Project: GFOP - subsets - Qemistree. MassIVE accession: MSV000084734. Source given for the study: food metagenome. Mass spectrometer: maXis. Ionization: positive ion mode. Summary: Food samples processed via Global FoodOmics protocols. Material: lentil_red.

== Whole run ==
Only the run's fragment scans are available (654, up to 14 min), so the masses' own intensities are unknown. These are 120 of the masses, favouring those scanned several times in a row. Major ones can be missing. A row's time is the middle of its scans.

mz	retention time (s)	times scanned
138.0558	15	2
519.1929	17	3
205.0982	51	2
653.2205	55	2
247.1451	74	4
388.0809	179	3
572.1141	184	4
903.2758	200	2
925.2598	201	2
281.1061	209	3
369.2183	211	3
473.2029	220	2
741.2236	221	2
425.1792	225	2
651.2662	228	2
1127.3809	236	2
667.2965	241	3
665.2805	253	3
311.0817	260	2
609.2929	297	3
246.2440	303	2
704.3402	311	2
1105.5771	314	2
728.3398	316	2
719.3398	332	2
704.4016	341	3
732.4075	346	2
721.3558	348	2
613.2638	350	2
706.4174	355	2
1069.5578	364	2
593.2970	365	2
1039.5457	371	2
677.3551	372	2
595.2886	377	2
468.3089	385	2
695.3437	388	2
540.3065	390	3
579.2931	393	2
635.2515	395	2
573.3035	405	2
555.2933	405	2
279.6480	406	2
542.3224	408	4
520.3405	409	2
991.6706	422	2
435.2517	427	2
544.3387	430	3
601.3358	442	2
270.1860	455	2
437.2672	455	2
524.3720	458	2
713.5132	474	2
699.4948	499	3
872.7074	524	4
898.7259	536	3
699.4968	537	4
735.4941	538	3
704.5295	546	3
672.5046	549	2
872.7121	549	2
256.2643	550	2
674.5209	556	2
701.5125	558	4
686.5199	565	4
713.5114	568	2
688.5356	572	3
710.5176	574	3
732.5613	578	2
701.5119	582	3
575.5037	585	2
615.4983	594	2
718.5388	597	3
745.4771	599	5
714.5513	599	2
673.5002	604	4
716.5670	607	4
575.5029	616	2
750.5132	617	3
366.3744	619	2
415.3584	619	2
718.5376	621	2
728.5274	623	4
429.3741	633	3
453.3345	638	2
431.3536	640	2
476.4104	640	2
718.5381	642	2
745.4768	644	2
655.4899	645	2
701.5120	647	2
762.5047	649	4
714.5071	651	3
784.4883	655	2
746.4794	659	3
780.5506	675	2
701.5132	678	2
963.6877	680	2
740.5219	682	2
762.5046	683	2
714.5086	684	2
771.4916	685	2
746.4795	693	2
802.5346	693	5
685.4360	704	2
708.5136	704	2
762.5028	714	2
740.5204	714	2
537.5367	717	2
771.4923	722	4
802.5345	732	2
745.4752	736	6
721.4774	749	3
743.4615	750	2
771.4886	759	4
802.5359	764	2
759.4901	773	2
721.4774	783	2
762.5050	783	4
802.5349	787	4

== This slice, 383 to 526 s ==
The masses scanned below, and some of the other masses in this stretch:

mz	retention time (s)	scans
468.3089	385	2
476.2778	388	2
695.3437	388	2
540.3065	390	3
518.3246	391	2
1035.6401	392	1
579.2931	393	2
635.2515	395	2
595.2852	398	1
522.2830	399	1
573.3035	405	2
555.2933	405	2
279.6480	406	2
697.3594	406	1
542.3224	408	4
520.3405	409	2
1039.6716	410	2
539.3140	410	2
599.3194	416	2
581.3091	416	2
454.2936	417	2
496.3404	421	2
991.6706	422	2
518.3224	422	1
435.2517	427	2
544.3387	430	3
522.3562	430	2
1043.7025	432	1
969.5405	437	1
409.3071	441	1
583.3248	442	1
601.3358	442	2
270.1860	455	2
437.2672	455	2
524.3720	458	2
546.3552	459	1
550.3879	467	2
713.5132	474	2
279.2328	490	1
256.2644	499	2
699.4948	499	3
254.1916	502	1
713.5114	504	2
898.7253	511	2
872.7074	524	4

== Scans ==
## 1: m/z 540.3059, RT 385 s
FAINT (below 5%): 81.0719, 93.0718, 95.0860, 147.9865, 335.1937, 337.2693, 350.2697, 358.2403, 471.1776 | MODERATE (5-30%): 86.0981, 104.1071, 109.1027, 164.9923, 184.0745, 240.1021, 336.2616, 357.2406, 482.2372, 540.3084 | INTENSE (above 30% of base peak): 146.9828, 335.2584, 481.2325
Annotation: C26H48NNaO7P+; most likely C26H48NO7P as [M+Na]+. No structure assigned. Estimated probability 0.98. Class: Glycerophospholipids.
Peaks:
  104.1071: C5H14NO+
  109.1027: C8H13+
  146.9828: C2H5NaO4P+
  164.9923: C2H7NaO5P+
  481.2325: C23H39NaO7P+ loss of C3H9N
  540.3084: C26H48NNaO7P+ precursor

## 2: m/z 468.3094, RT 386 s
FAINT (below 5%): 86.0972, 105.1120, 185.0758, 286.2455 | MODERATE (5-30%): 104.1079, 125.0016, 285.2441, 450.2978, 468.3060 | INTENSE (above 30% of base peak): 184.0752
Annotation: Lipid: LPC 14:0 (C22H46NO7P, [M+H]+). The spectrum gives chain length, not branching or attachment site.
Peaks:
  86.0972: C5H12N+
  104.1079: C5H14NO+
  125.0016: C2H6O4P+
  184.0752: C5H15NO4P+
  285.2441: C17H33O3+ loss of C5H14NO4P

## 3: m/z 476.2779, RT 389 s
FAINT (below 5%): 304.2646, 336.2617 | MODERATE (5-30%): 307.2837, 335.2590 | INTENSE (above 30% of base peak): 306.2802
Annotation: C23H43NO7P+; most likely C23H42NO7P as [M+H]+. No structure assigned. Estimated probability 0.97. Class: Glycerophospholipids.
Peaks:
  304.2646: C20H34NO+ loss of C3H9O6P
  306.2802: C20H36NO+ loss of C3H7O6P
  335.2590: C21H35O3+ loss of C2H8NO4P

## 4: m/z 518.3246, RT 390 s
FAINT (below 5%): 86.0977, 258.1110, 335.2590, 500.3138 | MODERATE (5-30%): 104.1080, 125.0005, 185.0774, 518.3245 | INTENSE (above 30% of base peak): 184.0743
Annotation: Appears at about the same time as scan 1, and together they fit one molecule, C26H48NO7P, as [M+Na]+ there and [M+H]+ here. LPC 18:3, C26H48NO7P, [M+H]+; lysophosphatidylcholine by its class-specific fragments. The chain is known only by its carbons and double bonds.
Peaks:
  86.0977: C5H12N+
  104.1080: C5H14NO+
  125.0005: C2H6O4P+
  184.0743: C5H15NO4P+
  500.3138: C26H47NO6P+ loss of H2O
  518.3245: C26H49NO7P+ precursor

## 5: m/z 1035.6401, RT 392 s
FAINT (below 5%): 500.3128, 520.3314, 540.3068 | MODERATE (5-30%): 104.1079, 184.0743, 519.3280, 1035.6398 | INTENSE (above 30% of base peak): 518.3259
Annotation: Comes out with scan 4, and together they fit one molecule, C26H48NO7P, as [M+H]+ there and [2M+H]+ here. A weak lead: LPC 18:3, C26H48NO7P, [2M+H]+. Another ion of the same compound would help confirm this. Estimated probability 0.69.
Peaks:
  104.1079: C5H14NO+
  184.0743: C5H15NO4P+
  518.3259: C26H49NO7P+
  1035.6398: C52H97N2O14P2+ precursor

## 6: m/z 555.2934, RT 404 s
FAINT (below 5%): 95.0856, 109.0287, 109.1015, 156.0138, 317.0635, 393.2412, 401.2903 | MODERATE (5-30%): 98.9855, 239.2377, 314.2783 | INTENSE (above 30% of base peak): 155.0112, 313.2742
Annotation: Probably LPI 16:0, C25H49O12P, as [M+H-H2O]+. Estimated probability 0.81.
Peaks:
  98.9855: H4O4P+
  109.1015: C8H13+
  155.0112: C3H8O5P+
  239.2377: C16H31O+
  313.2742: C19H37O3+
  317.0635: C9H18O10P+
  393.2412: C19H38O6P+ loss of C6H10O5

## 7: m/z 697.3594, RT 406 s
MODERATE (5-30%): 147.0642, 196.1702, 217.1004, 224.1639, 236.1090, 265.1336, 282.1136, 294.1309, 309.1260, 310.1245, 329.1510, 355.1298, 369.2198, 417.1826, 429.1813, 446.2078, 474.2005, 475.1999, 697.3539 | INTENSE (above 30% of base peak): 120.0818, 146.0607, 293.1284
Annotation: Best ion formula, uncertain: C40H49N4O7+. Estimated probability 0.65.
Peaks:
  120.0818: C8H10N+
  146.0607: C9H8NO+
  196.1702: C12H22NO+
  224.1639: C11H20N4O+•
  236.1090: C16H14NO+
  265.1336: C17H17N2O+
  282.1136: C17H16NO3+
  309.1260: C18H17N2O3+
  310.1245: C22H16NO+
  329.1510: C18H21N2O4+
  355.1298: C19H19N2O5+
  369.2198: C22H29N2O3+
  417.1826: C25H25N2O4+
  475.1999: C26H27N4O5+

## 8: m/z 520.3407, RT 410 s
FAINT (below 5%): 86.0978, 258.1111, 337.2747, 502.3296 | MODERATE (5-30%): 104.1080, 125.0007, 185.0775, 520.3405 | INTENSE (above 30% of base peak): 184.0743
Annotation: lysophosphatidylcholine; LPC 18:2; C26H50NO7P; [M+H]+.
Peaks:
  86.0978: C5H12N+
  104.1080: C5H14NO+
  125.0007: C2H6O4P+
  184.0743: C5H15NO4P+
  502.3296: C26H49NO6P+ loss of H2O
  520.3405: C26H51NO7P+ precursor

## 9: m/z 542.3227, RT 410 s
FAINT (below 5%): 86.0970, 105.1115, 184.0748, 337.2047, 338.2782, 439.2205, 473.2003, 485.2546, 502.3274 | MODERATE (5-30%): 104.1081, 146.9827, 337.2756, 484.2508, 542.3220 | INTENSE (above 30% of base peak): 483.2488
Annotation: Appears at about the same time as scan 8, and together they fit one molecule, C26H50NO7P, as [M+H]+ there and [M+Na]+ here. So this ion is probably C26H50NNaO7P+.
Peaks:
  104.1081: C5H14NO+
  146.9827: C2H5NaO4P+
  483.2488: C23H41NaO7P+ loss of C3H9N
  542.3220: C26H50NNaO7P+ precursor

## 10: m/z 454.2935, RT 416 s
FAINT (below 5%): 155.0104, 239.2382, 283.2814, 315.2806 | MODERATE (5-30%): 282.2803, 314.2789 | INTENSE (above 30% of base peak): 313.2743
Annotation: Lipid: LPE 16:0 (C21H44NO7P, [M+H]+).
Peaks:
  282.2803: C18H36NO+ loss of C3H9O6P
  313.2743: C19H37O3+ loss of C2H8NO4P

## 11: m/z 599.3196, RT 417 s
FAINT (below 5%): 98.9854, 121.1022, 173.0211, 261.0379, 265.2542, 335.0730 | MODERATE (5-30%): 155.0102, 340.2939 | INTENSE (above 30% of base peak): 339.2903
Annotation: C27H52O12P+; most likely C27H51O12P as [M+H]+. No structure assigned. Estimated probability 0.99. Class: Glycerophospholipids.
Peaks:
  261.0379: C6H14O9P+
  265.2542: C18H33O+
  339.2903: C21H39O3+

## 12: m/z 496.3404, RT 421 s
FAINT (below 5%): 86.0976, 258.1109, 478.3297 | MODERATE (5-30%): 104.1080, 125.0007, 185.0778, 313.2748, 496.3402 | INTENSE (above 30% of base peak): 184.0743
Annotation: [M+H]+ of LPC 16:0, C24H50NO7P (rule-based lipid annotation). Branching and the place of the chain on the backbone are not determined.
Peaks:
  86.0976: C5H12N+
  104.1080: C5H14NO+
  125.0007: C2H6O4P+
  184.0743: C5H15NO4P+
  313.2748: C19H37O3+ loss of C5H14NO4P
  478.3297: C24H49NO6P+ loss of H2O
  496.3402: C24H51NO7P+ precursor

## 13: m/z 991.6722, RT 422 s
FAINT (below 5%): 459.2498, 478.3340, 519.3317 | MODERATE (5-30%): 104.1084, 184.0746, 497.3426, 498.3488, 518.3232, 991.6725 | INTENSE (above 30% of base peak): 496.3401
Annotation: Appears at about the same time as scan 12, and together they fit one molecule, C24H50NO7P, as [M+H]+ there and [2M+H]+ here. So this ion is probably C48H101N2O14P2+.
Peaks:
  104.1084: C5H14NO+
  184.0746: C5H15NO4P+
  991.6725: C48H101N2O14P2+ precursor

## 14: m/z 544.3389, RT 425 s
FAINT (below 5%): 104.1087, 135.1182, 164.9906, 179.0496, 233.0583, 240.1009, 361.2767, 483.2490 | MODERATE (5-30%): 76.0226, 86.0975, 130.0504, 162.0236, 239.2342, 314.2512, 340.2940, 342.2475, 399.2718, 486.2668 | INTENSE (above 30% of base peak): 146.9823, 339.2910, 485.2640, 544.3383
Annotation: C26H52NNaO7P+; most likely C26H52NO7P as [M+Na]+. No structure assigned. Estimated probability 0.95. Class: Glycerophospholipids.
Peaks:
  86.0975: C5H12N+
  104.1087: C5H14NO+
  130.0504: C5H8NO3+
  135.1182: C10H15+
  146.9823: C2H5NaO4P+
  179.0496: C13H7O+
  361.2767: C23H37O3+
  485.2640: C23H43NaO7P+ loss of C3H9N
  544.3383: C26H52NNaO7P+ precursor

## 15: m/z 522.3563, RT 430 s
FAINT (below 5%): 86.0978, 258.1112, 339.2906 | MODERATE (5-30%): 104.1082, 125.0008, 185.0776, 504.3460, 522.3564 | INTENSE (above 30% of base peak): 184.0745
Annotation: Elutes with scan 14, and together they fit one molecule, C26H52NO7P, as [M+Na]+ there and [M+H]+ here. Fragments are those of a lysophosphatidylcholine. Mass fits LPC 18:1, C26H52NO7P, as [M+H]+. The chain is known only by its carbons and double bonds.
Peaks:
  104.1082: C5H14NO+
  125.0008: C2H6O4P+
  184.0745: C5H15NO4P+
  339.2906: C21H39O3+ loss of C5H14NO4P
  504.3460: C26H51NO6P+ loss of H2O
  522.3564: C26H53NO7P+ precursor

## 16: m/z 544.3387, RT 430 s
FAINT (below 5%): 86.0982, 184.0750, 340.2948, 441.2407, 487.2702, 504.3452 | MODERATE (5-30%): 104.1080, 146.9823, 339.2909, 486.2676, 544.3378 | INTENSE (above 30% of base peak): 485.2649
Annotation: Elutes with scan 15, and the two masses fit one molecule, C26H52NO7P, as [M+H]+ there and [M+Na]+ here. The ion is then C26H52NNaO7P+.
Peaks:
  104.1080: C5H14NO+
  146.9823: C2H5NaO4P+
  485.2649: C23H43NaO7P+ loss of C3H9N

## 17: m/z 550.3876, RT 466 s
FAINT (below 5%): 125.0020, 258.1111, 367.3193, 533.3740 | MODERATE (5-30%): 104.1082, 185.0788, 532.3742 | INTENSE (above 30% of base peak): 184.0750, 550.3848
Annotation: [M+H]+ of LPC 20:1, C28H56NO7P (rule-based lipid annotation). The chain is known only by its carbons and double bonds.
Peaks:
  104.1082: C5H14NO+
  184.0750: C5H15NO4P+
  550.3848: C28H57NO7P+ precursor

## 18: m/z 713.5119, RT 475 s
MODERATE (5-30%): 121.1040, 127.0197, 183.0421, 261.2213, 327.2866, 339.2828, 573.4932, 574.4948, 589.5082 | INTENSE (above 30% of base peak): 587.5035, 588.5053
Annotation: C40H74O8P+; most likely C40H73O8P as [M+H]+. No structure assigned. Estimated probability 0.97. Class: Glycerophospholipids.
Peaks:
  183.0421: C5H12O5P+
  261.2213: C18H29O+
  573.4932: C37H65O4+ loss of C3H9O4P
  587.5035: C38H67O4+ loss of C2H7O4P

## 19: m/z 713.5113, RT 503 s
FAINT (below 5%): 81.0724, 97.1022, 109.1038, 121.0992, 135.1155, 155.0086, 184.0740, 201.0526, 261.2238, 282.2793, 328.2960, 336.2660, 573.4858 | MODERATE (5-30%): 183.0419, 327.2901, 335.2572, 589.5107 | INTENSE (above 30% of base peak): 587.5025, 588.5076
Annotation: C40H74O8P+; most likely C40H73O8P as [M+H]+. No structure assigned. Estimated probability 0.97.
Peaks:
  183.0419: C5H12O5P+
  261.2238: C18H29O+
  327.2901: C20H39O3+

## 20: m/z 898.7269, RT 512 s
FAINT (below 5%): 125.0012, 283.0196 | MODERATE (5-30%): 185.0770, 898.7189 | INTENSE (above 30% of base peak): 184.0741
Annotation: Lipid: PC 44:2 (C52H100NO8P, [M+H]+). Only the total of carbons and double bonds is known.
Peaks:
  184.0741: C5H15NO4P+

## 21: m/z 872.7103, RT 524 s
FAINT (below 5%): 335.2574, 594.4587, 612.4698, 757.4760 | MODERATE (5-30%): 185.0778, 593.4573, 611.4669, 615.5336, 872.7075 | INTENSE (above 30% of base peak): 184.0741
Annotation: PC 42:1, C50H98NO8P, [M+H]+; phosphatidylcholine by its class-specific fragments. Only the total of carbons and double bonds is known.
Peaks:
  184.0741: C5H15NO4P+
  593.4573: C32H66O7P+
  611.4669: C32H68O8P+
  872.7075: C50H99NO8P+ precursor

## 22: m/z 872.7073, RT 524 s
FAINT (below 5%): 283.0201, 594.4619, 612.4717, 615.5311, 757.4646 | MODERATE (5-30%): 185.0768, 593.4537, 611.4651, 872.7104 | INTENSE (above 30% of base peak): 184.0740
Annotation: [M+H]+ of PC 42:1, C50H98NO8P (rule-based lipid annotation).
Peaks:
  184.0740: C5H15NO4P+
  611.4651: C32H68O8P+
  872.7104: C50H99NO8P+ precursor

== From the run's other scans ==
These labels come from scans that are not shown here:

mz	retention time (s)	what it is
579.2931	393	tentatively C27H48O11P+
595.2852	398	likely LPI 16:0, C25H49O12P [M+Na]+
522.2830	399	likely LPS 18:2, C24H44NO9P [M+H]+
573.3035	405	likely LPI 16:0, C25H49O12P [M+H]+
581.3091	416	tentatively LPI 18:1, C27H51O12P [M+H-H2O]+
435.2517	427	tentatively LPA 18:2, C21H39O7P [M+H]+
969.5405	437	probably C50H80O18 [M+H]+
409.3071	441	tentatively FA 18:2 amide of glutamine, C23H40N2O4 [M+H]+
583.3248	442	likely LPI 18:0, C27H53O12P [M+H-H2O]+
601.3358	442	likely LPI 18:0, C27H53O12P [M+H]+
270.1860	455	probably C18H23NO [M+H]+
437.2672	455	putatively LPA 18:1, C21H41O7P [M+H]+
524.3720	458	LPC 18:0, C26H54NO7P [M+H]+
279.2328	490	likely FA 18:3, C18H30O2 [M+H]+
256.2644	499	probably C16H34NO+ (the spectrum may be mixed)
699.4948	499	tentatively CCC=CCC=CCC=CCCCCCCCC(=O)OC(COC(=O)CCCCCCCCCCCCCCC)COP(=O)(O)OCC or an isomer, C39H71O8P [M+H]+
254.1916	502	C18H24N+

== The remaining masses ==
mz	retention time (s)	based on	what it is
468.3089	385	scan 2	LPC 14:0, C22H46NO7P [M+H]+
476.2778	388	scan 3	probably C23H42NO7P [M+H]+
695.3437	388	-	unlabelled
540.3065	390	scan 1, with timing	probably [M+Na]+ of the molecule that gives 518.3246 (LPC 18:3)
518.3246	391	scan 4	LPC 18:3, C26H48NO7P [M+H]+
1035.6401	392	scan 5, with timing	probably [2M+H]+ of the molecule that gives 518.3246 (LPC 18:3)
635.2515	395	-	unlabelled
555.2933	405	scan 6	likely LPI 16:0, C25H49O12P [M+H-H2O]+
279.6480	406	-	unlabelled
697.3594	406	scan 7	tentatively C40H49N4O7+
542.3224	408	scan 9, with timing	probably [M+Na]+ of the molecule that gives 520.3405 (LPC 18:2)
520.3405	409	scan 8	LPC 18:2, C26H50NO7P [M+H]+
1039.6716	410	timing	probably [2M+H]+ of the molecule that gives 520.3405 (LPC 18:2)
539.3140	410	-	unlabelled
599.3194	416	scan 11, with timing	probably [M+H]+ of the molecule that gives 581.3091 (tentatively LPI 18:1)
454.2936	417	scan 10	LPE 16:0, C21H44NO7P [M+H]+
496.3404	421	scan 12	LPC 16:0, C24H50NO7P [M+H]+
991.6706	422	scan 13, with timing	probably [2M+H]+ of the molecule that gives 496.3404 (LPC 16:0)
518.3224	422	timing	probably [M+Na]+ of the molecule that gives 496.3404 (LPC 16:0)
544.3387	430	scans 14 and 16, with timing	probably [M+Na]+ of the molecule that gives 522.3562 (LPC 18:1)
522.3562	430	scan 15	LPC 18:1, C26H52NO7P [M+H]+
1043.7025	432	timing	probably [2M+H]+ of the molecule that gives 522.3562 (LPC 18:1)
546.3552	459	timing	probably [M+Na]+ of the molecule that gives 524.3720 (LPC 18:0)
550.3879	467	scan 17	LPC 20:1, C28H56NO7P [M+H]+
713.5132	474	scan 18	probably C40H73O8P [M+H]+
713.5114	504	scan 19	probably C40H73O8P [M+H]+
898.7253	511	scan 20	PC 44:2, C52H100NO8P [M+H]+
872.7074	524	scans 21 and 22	PC 42:1, C50H98NO8P [M+H]+

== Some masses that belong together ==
- At 391 s, 3 masses probably come from one molecule, LPC 18:3 (C26H48NO7P): 518.3246 [M+H]+, 540.3065 [M+Na]+ and 1035.6401 [2M+H]+.
- At 409 s, 3 masses probably come from one molecule, LPC 18:2 (C26H50NO7P): 520.3405 [M+H]+, 542.3224 [M+Na]+ and 1039.6716 [2M+H]+.
- At 416 s, 2 masses probably come from one molecule, tentatively LPI 18:1 (C27H51O12P): 581.3091 [M+H-H2O]+ and 599.3194 [M+H]+.
- At 421 s, 3 masses probably come from one molecule, LPC 16:0 (C24H50NO7P): 496.3404 [M+H]+, 518.3224 [M+Na]+ and 991.6706 [2M+H]+.
- At 430 s, 3 masses probably come from one molecule, LPC 18:1 (C26H52NO7P): 522.3562 [M+H]+, 544.3387 [M+Na]+ and 1043.7025 [2M+H]+.
- At 458 s, 2 masses probably come from one molecule, LPC 18:0 (C26H54NO7P): 524.3720 [M+H]+ and 546.3552 [M+Na]+.